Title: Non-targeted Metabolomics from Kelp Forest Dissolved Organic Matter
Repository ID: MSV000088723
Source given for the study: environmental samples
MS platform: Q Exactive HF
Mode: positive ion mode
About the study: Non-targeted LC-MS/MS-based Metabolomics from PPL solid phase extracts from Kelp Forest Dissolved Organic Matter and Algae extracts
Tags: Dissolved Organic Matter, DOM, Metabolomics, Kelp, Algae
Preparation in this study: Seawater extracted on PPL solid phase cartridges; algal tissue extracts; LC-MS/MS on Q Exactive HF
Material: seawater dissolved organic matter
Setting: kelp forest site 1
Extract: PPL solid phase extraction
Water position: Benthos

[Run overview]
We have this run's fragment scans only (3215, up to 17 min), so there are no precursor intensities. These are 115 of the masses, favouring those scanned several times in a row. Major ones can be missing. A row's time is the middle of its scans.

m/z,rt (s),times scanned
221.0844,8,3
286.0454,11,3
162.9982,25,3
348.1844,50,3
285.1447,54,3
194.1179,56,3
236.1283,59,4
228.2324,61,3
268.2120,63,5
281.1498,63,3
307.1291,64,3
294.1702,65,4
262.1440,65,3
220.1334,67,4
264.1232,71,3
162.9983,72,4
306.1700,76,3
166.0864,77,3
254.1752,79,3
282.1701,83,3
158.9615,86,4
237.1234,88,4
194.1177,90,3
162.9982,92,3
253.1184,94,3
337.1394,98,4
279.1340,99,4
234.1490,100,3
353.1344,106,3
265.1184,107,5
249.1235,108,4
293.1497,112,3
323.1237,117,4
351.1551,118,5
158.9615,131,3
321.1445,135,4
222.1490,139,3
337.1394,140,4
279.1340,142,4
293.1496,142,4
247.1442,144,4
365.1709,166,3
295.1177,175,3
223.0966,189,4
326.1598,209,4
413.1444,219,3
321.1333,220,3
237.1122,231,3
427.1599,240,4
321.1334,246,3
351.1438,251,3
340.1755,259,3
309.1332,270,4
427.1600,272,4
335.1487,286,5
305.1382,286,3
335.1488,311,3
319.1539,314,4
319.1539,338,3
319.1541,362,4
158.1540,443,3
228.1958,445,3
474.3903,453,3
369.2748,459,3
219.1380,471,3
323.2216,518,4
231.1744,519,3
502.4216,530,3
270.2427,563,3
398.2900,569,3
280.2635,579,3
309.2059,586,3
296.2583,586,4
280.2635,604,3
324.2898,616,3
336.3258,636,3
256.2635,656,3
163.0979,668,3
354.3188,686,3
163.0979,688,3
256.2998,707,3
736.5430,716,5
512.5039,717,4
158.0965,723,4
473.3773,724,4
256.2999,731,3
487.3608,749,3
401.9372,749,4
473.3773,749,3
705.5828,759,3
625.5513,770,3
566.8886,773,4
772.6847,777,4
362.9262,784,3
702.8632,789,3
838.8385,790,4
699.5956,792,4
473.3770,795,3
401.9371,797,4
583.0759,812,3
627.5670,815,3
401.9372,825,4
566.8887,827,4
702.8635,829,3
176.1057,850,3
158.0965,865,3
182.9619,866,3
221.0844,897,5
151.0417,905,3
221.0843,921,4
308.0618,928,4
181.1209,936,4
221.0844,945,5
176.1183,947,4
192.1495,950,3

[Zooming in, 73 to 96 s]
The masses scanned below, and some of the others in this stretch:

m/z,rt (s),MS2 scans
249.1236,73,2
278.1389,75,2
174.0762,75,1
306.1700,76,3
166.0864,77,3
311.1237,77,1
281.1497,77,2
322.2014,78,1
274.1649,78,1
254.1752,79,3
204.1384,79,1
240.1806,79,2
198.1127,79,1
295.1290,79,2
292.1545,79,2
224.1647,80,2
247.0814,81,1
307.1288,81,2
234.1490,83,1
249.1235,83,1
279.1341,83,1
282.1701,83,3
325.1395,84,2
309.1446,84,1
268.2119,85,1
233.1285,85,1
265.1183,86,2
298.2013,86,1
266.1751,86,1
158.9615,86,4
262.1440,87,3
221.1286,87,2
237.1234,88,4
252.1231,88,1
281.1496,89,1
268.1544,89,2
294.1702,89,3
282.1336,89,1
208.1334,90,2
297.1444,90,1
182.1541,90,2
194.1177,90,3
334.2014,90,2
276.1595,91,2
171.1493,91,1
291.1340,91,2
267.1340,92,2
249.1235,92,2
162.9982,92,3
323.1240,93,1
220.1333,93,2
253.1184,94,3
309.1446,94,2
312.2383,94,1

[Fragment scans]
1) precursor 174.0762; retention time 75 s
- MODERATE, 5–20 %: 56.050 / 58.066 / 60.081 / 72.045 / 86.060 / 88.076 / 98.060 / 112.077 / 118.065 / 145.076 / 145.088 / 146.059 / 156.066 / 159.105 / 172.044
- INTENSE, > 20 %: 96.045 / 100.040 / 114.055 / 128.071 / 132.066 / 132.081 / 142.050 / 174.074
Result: Ion formula C7H12NO4+; adduct and structure open. Confidence 1.00.
Assigned peaks: 156.066 C7H10NO3+ (loss of H2O); 142.050 C6H8NO3+ (loss of CH4O); 132.066 C5H10NO3+ (loss of C2H2O); 128.071 C6H10NO2+ (loss of CH2O2); 114.055 C5H8NO2+ (loss of C2H4O2); 112.077 C6H10NO+ (loss of CH2O3); 100.040 C4H6NO2+ (loss of C3H6O2); 98.060 C5H8NO+ (loss of C2H4O3); 96.045 C5H6NO+ (loss of C2H6O3); 88.076 C4H10NO+ (loss of C3H2O3); 86.060 C4H8NO+ (loss of C3H4O3); 72.045 C3H6NO+; 60.081 C3H10N+; 58.066 C3H8N+; 56.050 C3H6N+

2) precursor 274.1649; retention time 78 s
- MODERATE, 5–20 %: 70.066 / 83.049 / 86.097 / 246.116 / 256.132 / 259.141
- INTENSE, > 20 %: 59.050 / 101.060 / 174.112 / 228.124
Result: Likely formula C13H23NO5 ([M+H]+, ion C13H24NO5+). Confidence 0.86.
Assigned peaks: 256.132 C13H20O5+•; 228.124 C11H18NO4+ (loss of C2H6O); 174.112 C8H16NO3+; 101.060 C5H9O2+; 86.097 C5H12N+; 83.049 C5H7O+; 70.066 C4H8N+; 59.050 C3H7O+

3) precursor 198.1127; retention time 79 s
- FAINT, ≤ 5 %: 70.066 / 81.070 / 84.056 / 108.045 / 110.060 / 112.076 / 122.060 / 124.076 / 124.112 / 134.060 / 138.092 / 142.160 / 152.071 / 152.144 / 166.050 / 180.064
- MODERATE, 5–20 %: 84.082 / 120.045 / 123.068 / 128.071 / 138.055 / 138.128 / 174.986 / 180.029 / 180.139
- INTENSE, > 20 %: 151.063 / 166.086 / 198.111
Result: Likely formula C10H15NO3 ([M+H]+, ion C10H16NO3+). Confidence 0.94.
Assigned peaks: 198.111 C10H16NO3+ (precursor); 166.086 C9H12NO2+ (loss of CH4O); 151.063 C8H9NO2+•; 138.055 C7H8NO2+ (loss of C3H8O); 128.071 C6H10NO2+ (loss of C4H6O); 124.076 C7H10NO+ (loss of C3H6O2); 122.060 C7H8NO+ (loss of C3H8O2); 120.045 C7H6NO+; 110.060 C6H8NO+ (loss of C4H8O2); 84.082 C5H10N+

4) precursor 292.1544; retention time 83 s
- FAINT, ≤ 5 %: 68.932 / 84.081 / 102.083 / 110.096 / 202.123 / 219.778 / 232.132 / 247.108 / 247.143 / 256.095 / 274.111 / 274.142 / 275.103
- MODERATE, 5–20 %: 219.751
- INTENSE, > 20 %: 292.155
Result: Tentative composition C16H22NO4+.

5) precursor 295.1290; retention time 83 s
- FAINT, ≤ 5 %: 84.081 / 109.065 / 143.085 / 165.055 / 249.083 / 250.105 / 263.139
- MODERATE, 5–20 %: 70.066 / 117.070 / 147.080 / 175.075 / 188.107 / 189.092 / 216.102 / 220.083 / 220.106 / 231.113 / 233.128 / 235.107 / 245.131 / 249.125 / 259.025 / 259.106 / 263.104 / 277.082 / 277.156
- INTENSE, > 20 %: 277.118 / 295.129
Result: Likely formula C14H18N2O5 ([M+H]+, ion C14H19N2O5+). Confidence 0.81.
Assigned peaks: 295.129 C14H19N2O5+ (precursor); 277.118 C14H17N2O4+ (loss of H2O); 263.104 C13H15N2O4+ (loss of CH4O); 249.125 C13H17N2O3+ (loss of CH2O2); 233.128 C13H17N2O2+ (loss of CH2O3); 231.113 C13H15N2O2+ (loss of CH2O2 + H2O); 216.102 C13H14NO2+ (loss of CH5NO3); 189.092 C12H13O2+; 188.107 C12H14NO+; 175.075 C11H11O2+; 165.055 C9H9O3+; 147.080 C10H11O+; 143.085 C11H11+; 117.070 C9H9+; 109.065 C7H9O+; 84.081 C5H10N+; 70.066 C4H8N+

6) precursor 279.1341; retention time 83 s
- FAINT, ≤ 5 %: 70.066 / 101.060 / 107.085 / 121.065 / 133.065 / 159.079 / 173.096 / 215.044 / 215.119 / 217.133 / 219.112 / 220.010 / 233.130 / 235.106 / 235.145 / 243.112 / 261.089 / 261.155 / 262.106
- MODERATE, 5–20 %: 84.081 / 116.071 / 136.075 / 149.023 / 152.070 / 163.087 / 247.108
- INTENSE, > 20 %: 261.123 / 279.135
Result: Ion formula C14H19N2O4+; adduct and structure open. Confidence 0.99.
Assigned peaks: 279.135 C14H19N2O4+ (precursor); 247.108 C13H15N2O3+ (loss of CH4O); 235.145 C13H19N2O2+ (loss of CO2); 233.130 C13H17N2O2+ (loss of CH2O2); 215.119 C13H15N2O+ (loss of CH2O2 + H2O); 173.096 C12H13O+; 163.087 C9H11N2O+; 152.070 C8H10NO2+; 149.023 C8H5O3+; 136.075 C8H10NO+; 133.065 C9H9O+; 121.065 C8H9O+; 116.071 C5H10NO2+; 107.085 C8H11+; 101.060 C5H9O2+; 84.081 C5H10N+; 70.066 C4H8N+

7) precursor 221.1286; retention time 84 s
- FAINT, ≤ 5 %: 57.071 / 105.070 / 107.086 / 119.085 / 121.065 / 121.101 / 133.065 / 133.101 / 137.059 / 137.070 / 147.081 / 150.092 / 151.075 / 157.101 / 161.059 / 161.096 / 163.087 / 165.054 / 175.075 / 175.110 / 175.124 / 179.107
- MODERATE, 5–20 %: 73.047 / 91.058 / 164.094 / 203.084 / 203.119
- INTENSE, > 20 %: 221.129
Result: Tentative composition C12H17N2O2+. Confidence 0.82.
Assigned peaks: 221.129 C12H17N2O2+ (precursor); 203.119 C12H15N2O+ (loss of H2O); 179.107 C11H15O2+ (loss of CH2N2); 175.124 C11H15N2+ (loss of CH2O2); 164.094 C9H12N2O+•; 163.087 C9H11N2O+ (loss of C3H6O); 161.096 C11H13O+ (loss of CH4N2O); 161.059 C10H9O2+ (loss of C2H8N2); 150.092 C9H12NO+ (loss of C3H5NO); 147.081 C10H11O+ (loss of C2H6N2O); 137.070 C7H9N2O+ (loss of C5H8O); 137.059 C8H9O2+ (loss of C4H8N2); 133.101 C10H13+ (loss of C2H4N2O2); 133.065 C9H9O+ (loss of C3H8N2O); 121.101 C9H13+; 121.065 C8H9O+; 119.085 C9H11+; 107.086 C8H11+; 105.070 C8H9+; 57.071 C4H9+

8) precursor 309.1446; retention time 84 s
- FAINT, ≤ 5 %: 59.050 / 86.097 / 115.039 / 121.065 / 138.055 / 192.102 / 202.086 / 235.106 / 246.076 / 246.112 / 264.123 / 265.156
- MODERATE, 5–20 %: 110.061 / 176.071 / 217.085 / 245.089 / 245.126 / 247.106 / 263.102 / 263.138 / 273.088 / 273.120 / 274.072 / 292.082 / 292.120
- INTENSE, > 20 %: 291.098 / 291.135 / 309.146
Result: Likely formula C15H20N2O5 ([M+H]+, ion C15H21N2O5+). This scan alone may not settle the call. Confidence 0.78.
Assigned peaks: 309.146 C15H21N2O5+ (precursor); 292.120 C15H18NO5+ (loss of NH3); 291.135 C15H19N2O4+ (loss of H2O); 264.123 C14H18NO4+ (loss of CH3NO); 246.076 C13H12NO4+; 202.086 C12H12NO2+; 192.102 C11H14NO2+; 176.071 C10H10NO2+; 138.055 C7H8NO2+; 121.065 C8H9O+; 115.039 C5H7O3+; 110.061 C6H8NO+; 86.097 C5H12N+; 59.050 C3H7O+

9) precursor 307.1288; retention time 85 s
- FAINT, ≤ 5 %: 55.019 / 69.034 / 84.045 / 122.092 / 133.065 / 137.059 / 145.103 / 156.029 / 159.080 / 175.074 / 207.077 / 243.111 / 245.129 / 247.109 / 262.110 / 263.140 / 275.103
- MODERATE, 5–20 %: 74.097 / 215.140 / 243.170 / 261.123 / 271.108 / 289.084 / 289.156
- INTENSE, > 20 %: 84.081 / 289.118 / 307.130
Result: Tentative composition C15H19N2O5+. Confidence 0.77.
Assigned peaks: 307.130 C15H19N2O5+ (precursor); 289.118 C15H17N2O4+ (loss of H2O); 275.103 C14H15N2O4+ (loss of CH4O); 271.108 C15H15N2O3+ (loss of 2 H2O); 263.140 C14H19N2O3+ (loss of CO2); 247.109 C13H15N2O3+ (loss of C2H4O2); 245.129 C14H17N2O2+ (loss of CH2O3); 243.111 C11H17NO5+•; 207.077 C10H11N2O3+; 159.080 C11H11O+; 156.029 C6H6NO4+; 137.059 C8H9O2+; 133.065 C9H9O+; 84.081 C5H10N+; 84.045 C4H6NO+; 74.097 C4H12N+; 69.034 C4H5O+; 55.019 C3H3O+

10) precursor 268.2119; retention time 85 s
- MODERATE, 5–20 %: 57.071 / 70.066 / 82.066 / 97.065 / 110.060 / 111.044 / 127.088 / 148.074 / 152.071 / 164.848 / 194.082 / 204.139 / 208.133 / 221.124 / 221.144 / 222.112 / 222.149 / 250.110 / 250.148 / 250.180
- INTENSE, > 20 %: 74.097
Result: By mass alone: 82.066 C5H8N+, 74.097 C4H12N+, 70.066 C4H8N+.

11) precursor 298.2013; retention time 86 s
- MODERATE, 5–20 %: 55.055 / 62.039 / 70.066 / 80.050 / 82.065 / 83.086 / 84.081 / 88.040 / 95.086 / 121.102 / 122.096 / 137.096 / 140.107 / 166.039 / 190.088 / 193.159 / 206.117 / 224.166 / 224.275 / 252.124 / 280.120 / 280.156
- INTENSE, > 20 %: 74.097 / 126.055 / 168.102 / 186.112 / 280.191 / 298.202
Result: Ion formula C16H28NO4+; adduct and structure open. Confidence 1.00.
Assigned peaks: 298.202 C16H28NO4+ (precursor); 280.191 C16H26NO3+ (loss of H2O); 224.166 C13H22NO2+ (loss of C3H6O2); 193.159 C13H21O+; 186.112 C9H16NO3+; 168.102 C9H14NO2+; 140.107 C8H14NO+; 137.096 C9H13O+; 126.055 C6H8NO2+; 122.096 C8H12N+; 121.102 C9H13+; 95.086 C7H11+; 88.040 C3H6NO2+; 84.081 C5H10N+; 83.086 C6H11+; 82.065 C5H8N+; 80.050 C5H6N+; 74.097 C4H12N+; 70.066 C4H8N+; 55.055 C4H7+

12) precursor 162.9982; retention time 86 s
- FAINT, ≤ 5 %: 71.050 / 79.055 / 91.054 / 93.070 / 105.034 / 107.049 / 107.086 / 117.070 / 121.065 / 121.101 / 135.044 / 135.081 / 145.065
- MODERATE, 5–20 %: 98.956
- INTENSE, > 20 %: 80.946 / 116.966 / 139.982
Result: Reads as inorganic or metal-containing ion. Confidence 0.80.

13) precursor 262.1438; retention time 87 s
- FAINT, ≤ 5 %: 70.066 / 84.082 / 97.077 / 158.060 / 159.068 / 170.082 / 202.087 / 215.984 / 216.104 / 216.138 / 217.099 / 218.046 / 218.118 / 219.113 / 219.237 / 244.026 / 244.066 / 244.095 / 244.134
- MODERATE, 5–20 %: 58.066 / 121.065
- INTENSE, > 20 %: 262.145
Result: Likely formula C15H19NO3 ([M+H]+, ion C15H20NO3+). Confidence 0.75.
Possible structures for C15H19NO3 [M+H]+ (probability): 12% CCN(CCO)Cc1cc(=O)oc2ccc(C)cc12; 6% Cc1cc2oc(=O)cc(CN(C)CCO)c2cc1C; 4% Cc1cc(C)c2oc(=O)cc(CN(C)CCO)c2c1; 78% something else
Assigned peaks: 262.145 C15H20NO3+ (precursor); 244.134 C15H18NO2+ (loss of H2O); 218.118 C13H16NO2+ (loss of C2H4O); 216.138 C14H18NO+ (loss of CH2O2); 216.104 C13H14NO2+ (loss of C2H6O); 202.087 C12H12NO2+ (loss of C3H8O); 170.082 C8H12NO3+ (loss of C7H8); 159.068 C10H9NO+•; 158.060 C10H8NO+; 121.065 C8H9O+; 84.082 C5H10N+; 70.066 C4H8N+; 58.066 C3H8N+

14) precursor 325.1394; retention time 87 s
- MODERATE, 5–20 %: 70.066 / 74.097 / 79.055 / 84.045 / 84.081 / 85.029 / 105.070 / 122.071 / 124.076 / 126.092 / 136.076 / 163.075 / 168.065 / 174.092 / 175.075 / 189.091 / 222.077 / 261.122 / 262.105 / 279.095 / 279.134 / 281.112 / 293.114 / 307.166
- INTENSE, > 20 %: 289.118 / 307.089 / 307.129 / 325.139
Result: Tentative composition C15H21N2O6+. This scan alone may not settle the call. Confidence 0.88.
Assigned peaks: 325.139 C15H21N2O6+ (precursor); 307.129 C15H19N2O5+ (loss of H2O); 293.114 C14H17N2O5+ (loss of CH4O); 222.077 C11H12NO4+; 189.091 C12H13O2+; 175.075 C11H11O2+; 174.092 C11H12NO+; 168.065 C8H10NO3+; 163.075 C10H11O2+; 136.076 C8H10NO+; 126.092 C7H12NO+; 124.076 C7H10NO+; 105.070 C8H9+; 85.029 C4H5O2+; 84.081 C5H10N+; 84.045 C4H6NO+; 79.055 C6H7+; 74.097 C4H12N+; 70.066 C4H8N+

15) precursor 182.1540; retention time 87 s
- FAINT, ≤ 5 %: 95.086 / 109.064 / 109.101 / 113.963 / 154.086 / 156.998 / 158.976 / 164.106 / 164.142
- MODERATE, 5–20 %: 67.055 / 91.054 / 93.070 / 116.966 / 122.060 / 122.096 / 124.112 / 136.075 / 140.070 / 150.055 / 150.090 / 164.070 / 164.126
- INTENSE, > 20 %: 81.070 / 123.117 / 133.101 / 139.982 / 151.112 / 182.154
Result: Likely formula C11H19NO ([M+H]+, ion C11H20NO+). Confidence 0.70.
Assigned peaks: 182.154 C11H20NO+ (precursor); 151.112 C10H15O+ (loss of CH5N); 133.101 C10H13+; 124.112 C8H14N+ (loss of C3H6O); 123.117 C9H15+ (loss of C2H5NO); 122.096 C8H12N+ (loss of C3H8O); 109.101 C8H13+ (loss of C3H7NO); 109.064 C7H9O+ (loss of C4H11N); 95.086 C7H11+ (loss of C4H9NO); 93.070 C7H9+ (loss of C4H11NO); 91.054 C7H7+; 81.070 C6H9+; 67.055 C5H7+

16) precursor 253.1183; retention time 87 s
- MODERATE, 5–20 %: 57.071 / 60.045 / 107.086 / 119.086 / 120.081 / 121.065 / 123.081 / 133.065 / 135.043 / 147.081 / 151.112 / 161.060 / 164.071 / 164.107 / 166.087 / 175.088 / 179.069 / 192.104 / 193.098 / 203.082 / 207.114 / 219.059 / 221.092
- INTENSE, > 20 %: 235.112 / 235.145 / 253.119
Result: Likely formula C12H16N2O4 ([M+H]+, ion C12H17N2O4+). Confidence 0.82.
Possible structures for C12H16N2O4 [M+H]+ (probability): 20% CN1C(=O)NC(=O)C(C)(C2=CC(O)CCC2)C1=O; 8% 3-ethyl-2,5-pyrazinedipropanoic acid, CCc1nc(CCC(=O)O)cnc1CCC(=O)O; 4% COC(=O)CCCc1cnc(CCC(=O)O)cn1 (in silico); 68% something else
Assigned peaks: 253.119 C12H17N2O4+ (precursor); 221.092 C11H13N2O3+ (loss of CH4O); 207.114 C11H15N2O2+ (loss of CH2O2); 203.082 C11H11N2O2+; 193.098 C10H13N2O2+ (loss of C2H4O2); 175.088 C10H11N2O+ (loss of C2H6O3); 166.087 C9H12NO2+ (loss of C3H5NO2); 164.107 C10H14NO+ (loss of C2H3NO3); 164.071 C9H10NO2+ (loss of C3H7NO2); 161.060 C10H9O2+ (loss of C2H8N2O2); 151.112 C10H15O+; 147.081 C10H11O+; 133.065 C9H9O+; 123.081 C8H11O+; 121.065 C8H9O+; 120.081 C8H10N+; 119.086 C9H11+; 107.086 C8H11+; 60.045 C2H6NO+; 57.071 C4H9+

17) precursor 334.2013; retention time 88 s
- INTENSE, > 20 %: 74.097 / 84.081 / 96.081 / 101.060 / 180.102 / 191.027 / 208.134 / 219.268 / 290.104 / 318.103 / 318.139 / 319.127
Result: Likely formula C19H27NO4 ([M+H]+, ion C19H28NO4+). Some main peaks are unassigned, so the spectrum may be mixed.

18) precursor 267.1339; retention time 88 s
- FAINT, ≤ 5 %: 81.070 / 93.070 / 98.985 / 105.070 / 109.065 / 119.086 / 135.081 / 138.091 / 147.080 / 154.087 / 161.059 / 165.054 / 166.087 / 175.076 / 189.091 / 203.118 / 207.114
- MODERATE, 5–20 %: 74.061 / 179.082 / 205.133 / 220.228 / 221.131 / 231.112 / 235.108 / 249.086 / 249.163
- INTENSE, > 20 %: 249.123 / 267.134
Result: Likely formula C13H18N2O4 ([M+H]+, ion C13H19N2O4+). Confidence 0.79.
Possible structures for C13H18N2O4 [M+H]+ (probability): 14% COc1cc(OC)nc(C2CCCCC2C(=O)O)n1; 6% jenamidine B, CC(=CC(C)O)C1=CC(=O)N2CCCC(=O)C2(O)N1; 4% H-Thr-Phe-OH, CC(O)C(N)C(=O)NC(Cc1ccccc1)C(=O)O; 76% something else
Assigned peaks: 267.134 C13H19N2O4+ (precursor); 235.108 C12H15N2O3+ (loss of CH4O); 231.112 C13H15N2O2+ (loss of 2 H2O); 207.114 C11H15N2O2+ (loss of C2H4O2); 205.133 C12H17N2O+ (loss of CH2O3); 203.118 C12H15N2O+ (loss of CH2O2 + H2O); 189.091 C12H13O2+ (loss of CH6N2O2); 179.082 C9H11N2O2+ (loss of C4H8O2); 175.076 C11H11O2+ (loss of C2H8N2O2); 166.087 C9H12NO2+; 161.059 C10H9O2+; 154.087 C8H12NO2+; 147.080 C10H11O+; 138.091 C8H12NO+; 135.081 C9H11O+; 119.086 C9H11+; 109.065 C7H9O+; 105.070 C8H9+; 93.070 C7H9+; 81.070 C6H9+; 74.061 C3H8NO+

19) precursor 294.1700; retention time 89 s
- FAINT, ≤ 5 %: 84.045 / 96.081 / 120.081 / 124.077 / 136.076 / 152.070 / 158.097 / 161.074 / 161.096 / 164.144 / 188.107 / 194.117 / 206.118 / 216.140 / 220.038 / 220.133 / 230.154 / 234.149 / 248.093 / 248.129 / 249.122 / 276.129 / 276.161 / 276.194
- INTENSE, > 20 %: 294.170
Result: Ion formula C16H24NO4+; adduct and structure open. Confidence 0.98.
Assigned peaks: 294.170 C16H24NO4+ (precursor); 276.161 C16H22NO3+ (loss of H2O); 248.129 C14H18NO3+ (loss of C2H6O); 234.149 C14H20NO2+ (loss of C2H4O2); 230.154 C15H20NO+ (loss of CH2O2 + H2O); 220.133 C13H18NO2+ (loss of C3H6O2); 206.118 C12H16NO2+ (loss of C4H8O2); 194.117 C11H16NO2+; 188.107 C12H14NO+; 164.144 C11H18N+; 161.096 C11H13O+; 158.097 C11H12N+; 152.070 C8H10NO2+; 136.076 C8H10NO+; 124.077 C7H10NO+; 120.081 C8H10N+; 96.081 C6H10N+; 84.045 C4H6NO+

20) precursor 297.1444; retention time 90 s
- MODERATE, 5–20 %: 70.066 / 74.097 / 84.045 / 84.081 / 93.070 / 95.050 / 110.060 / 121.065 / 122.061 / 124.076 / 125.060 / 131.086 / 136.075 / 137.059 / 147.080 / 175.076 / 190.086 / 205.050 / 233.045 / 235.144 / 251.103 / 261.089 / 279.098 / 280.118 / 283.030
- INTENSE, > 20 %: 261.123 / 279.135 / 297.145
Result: Likely formula C14H20N2O5 ([M+H]+, ion C14H21N2O5+). Confidence 0.80.
Assigned peaks: 297.145 C14H21N2O5+ (precursor); 280.118 C14H18NO5+ (loss of NH3); 279.135 C14H19N2O4+ (loss of H2O); 251.103 C12H15N2O4+ (loss of C2H6O); 205.050 C11H9O4+; 190.086 C11H12NO2+; 175.076 C11H11O2+; 136.075 C8H10NO+; 131.086 C10H11+; 125.060 C7H9O2+; 124.076 C7H10NO+; 122.061 C7H8NO+; 121.065 C8H9O+; 110.060 C6H8NO+; 95.050 C6H7O+; 93.070 C7H9+; 84.081 C5H10N+; 84.045 C4H6NO+; 74.097 C4H12N+; 70.066 C4H8N+

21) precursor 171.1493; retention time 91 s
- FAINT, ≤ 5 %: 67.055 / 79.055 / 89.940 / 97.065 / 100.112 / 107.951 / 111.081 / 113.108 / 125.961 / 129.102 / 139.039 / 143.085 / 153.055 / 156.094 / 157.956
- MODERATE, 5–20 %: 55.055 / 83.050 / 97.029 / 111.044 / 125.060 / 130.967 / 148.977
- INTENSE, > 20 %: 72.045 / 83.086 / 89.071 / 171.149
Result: Likely formula C9H18N2O ([M+H]+, ion C9H19N2O+). Confidence 0.87.
Possible structures for C9H18N2O [M+H]+ (probability): 14% 3-Cyclohexyl-1,1-dimethylurea, CN(C)C(=O)NC1CCCCC1; 86% something else
Assigned peaks: 171.149 C9H19N2O+ (precursor); 129.102 C6H13N2O+ (loss of C3H6); 89.071 C3H9N2O+ (loss of C6H10); 83.086 C6H11+ (loss of C3H8N2O); 83.050 C5H7O+ (loss of C4H12N2); 72.045 C3H6NO+ (loss of C6H13N); 55.055 C4H7+

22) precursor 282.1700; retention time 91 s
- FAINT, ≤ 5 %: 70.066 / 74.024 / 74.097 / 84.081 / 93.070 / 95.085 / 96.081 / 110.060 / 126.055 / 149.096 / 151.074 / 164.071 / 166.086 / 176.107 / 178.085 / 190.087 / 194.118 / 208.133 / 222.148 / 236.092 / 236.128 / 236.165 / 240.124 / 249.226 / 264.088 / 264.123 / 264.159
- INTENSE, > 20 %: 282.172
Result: Ion formula C15H24NO4+; adduct and structure open. Confidence 0.99.
Assigned peaks: 282.172 C15H24NO4+ (precursor); 264.159 C15H22NO3+ (loss of H2O); 240.124 C12H18NO4+ (loss of C3H6); 236.165 C14H22NO2+ (loss of CH2O2); 236.128 C13H18NO3+ (loss of C2H6O); 208.133 C12H18NO2+ (loss of C3H6O2); 194.118 C11H16NO2+ (loss of C4H8O2); 176.107 C11H14NO+; 166.086 C9H12NO2+; 164.071 C9H10NO2+; 149.096 C10H13O+; 126.055 C6H8NO2+; 110.060 C6H8NO+; 96.081 C6H10N+; 95.085 C7H11+; 93.070 C7H9+; 84.081 C5H10N+; 74.097 C4H12N+; 74.024 C2H4NO2+; 70.066 C4H8N+

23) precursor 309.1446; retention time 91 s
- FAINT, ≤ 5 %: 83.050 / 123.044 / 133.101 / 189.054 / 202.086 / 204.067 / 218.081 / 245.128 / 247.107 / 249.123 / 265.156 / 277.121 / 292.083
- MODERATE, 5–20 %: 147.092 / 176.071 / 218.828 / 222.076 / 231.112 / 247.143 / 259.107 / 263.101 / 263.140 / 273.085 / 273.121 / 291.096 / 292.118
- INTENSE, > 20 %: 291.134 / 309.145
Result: Likely formula C15H20N2O5 ([M+H]+, ion C15H21N2O5+).

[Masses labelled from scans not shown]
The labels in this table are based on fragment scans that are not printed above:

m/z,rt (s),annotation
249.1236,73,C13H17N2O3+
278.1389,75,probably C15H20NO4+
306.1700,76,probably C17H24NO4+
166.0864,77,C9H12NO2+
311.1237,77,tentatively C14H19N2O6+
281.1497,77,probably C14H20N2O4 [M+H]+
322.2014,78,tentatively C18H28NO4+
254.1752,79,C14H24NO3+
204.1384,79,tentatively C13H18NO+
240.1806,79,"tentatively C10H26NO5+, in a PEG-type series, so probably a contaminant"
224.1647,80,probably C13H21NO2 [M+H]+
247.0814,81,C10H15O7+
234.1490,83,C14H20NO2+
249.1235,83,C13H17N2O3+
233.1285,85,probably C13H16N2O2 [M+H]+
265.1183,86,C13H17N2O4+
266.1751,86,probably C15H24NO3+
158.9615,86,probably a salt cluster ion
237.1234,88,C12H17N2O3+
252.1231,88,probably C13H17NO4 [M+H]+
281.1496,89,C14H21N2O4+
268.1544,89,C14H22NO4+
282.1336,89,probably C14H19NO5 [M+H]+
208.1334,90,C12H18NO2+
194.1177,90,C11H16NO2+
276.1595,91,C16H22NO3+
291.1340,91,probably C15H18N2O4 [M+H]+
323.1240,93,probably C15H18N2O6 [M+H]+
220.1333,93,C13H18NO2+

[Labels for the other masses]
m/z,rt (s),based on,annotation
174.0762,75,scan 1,C7H12NO4+
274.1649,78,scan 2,probably C13H23NO5 [M+H]+
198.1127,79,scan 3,probably C10H15NO3 [M+H]+
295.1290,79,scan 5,probably C14H18N2O5 [M+H]+
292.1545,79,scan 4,tentatively C16H22NO4+
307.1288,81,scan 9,tentatively C15H19N2O5+
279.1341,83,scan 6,C14H19N2O4+
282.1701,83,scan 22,C15H24NO4+
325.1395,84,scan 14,tentatively C15H21N2O6+
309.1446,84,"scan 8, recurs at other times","probably C15H20N2O5 [M+H]+ (perhaps background, or a peak's tail)"
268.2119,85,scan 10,not assigned
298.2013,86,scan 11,C16H28NO4+
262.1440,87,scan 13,probably C15H19NO3 [M+H]+
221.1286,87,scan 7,tentatively C12H17N2O2+
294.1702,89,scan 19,C16H24NO4+
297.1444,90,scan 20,probably C14H20N2O5 [M+H]+
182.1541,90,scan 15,probably C11H19NO [M+H]+
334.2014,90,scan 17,probably C19H27NO4 [M+H]+ (the spectrum may be mixed)
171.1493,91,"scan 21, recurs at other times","probably C9H18N2O [M+H]+ (perhaps background, or a peak's tail)"
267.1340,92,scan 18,probably C13H18N2O4 [M+H]+
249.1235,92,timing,probably [M+H-H2O]+ of the molecule that gives 267.1340 (C13H18N2O4)
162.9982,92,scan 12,probably an inorganic or metal-containing ion
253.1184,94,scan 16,probably C12H16N2O4 [M+H]+
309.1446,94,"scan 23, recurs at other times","probably C15H20N2O5 [M+H]+ (perhaps background, or a peak's tail)"
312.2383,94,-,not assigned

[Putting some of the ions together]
- At 92 s, 2 masses probably come from one molecule, C13H18N2O4: 267.1340 [M+H]+ and 249.1235 [M+H-H2O]+.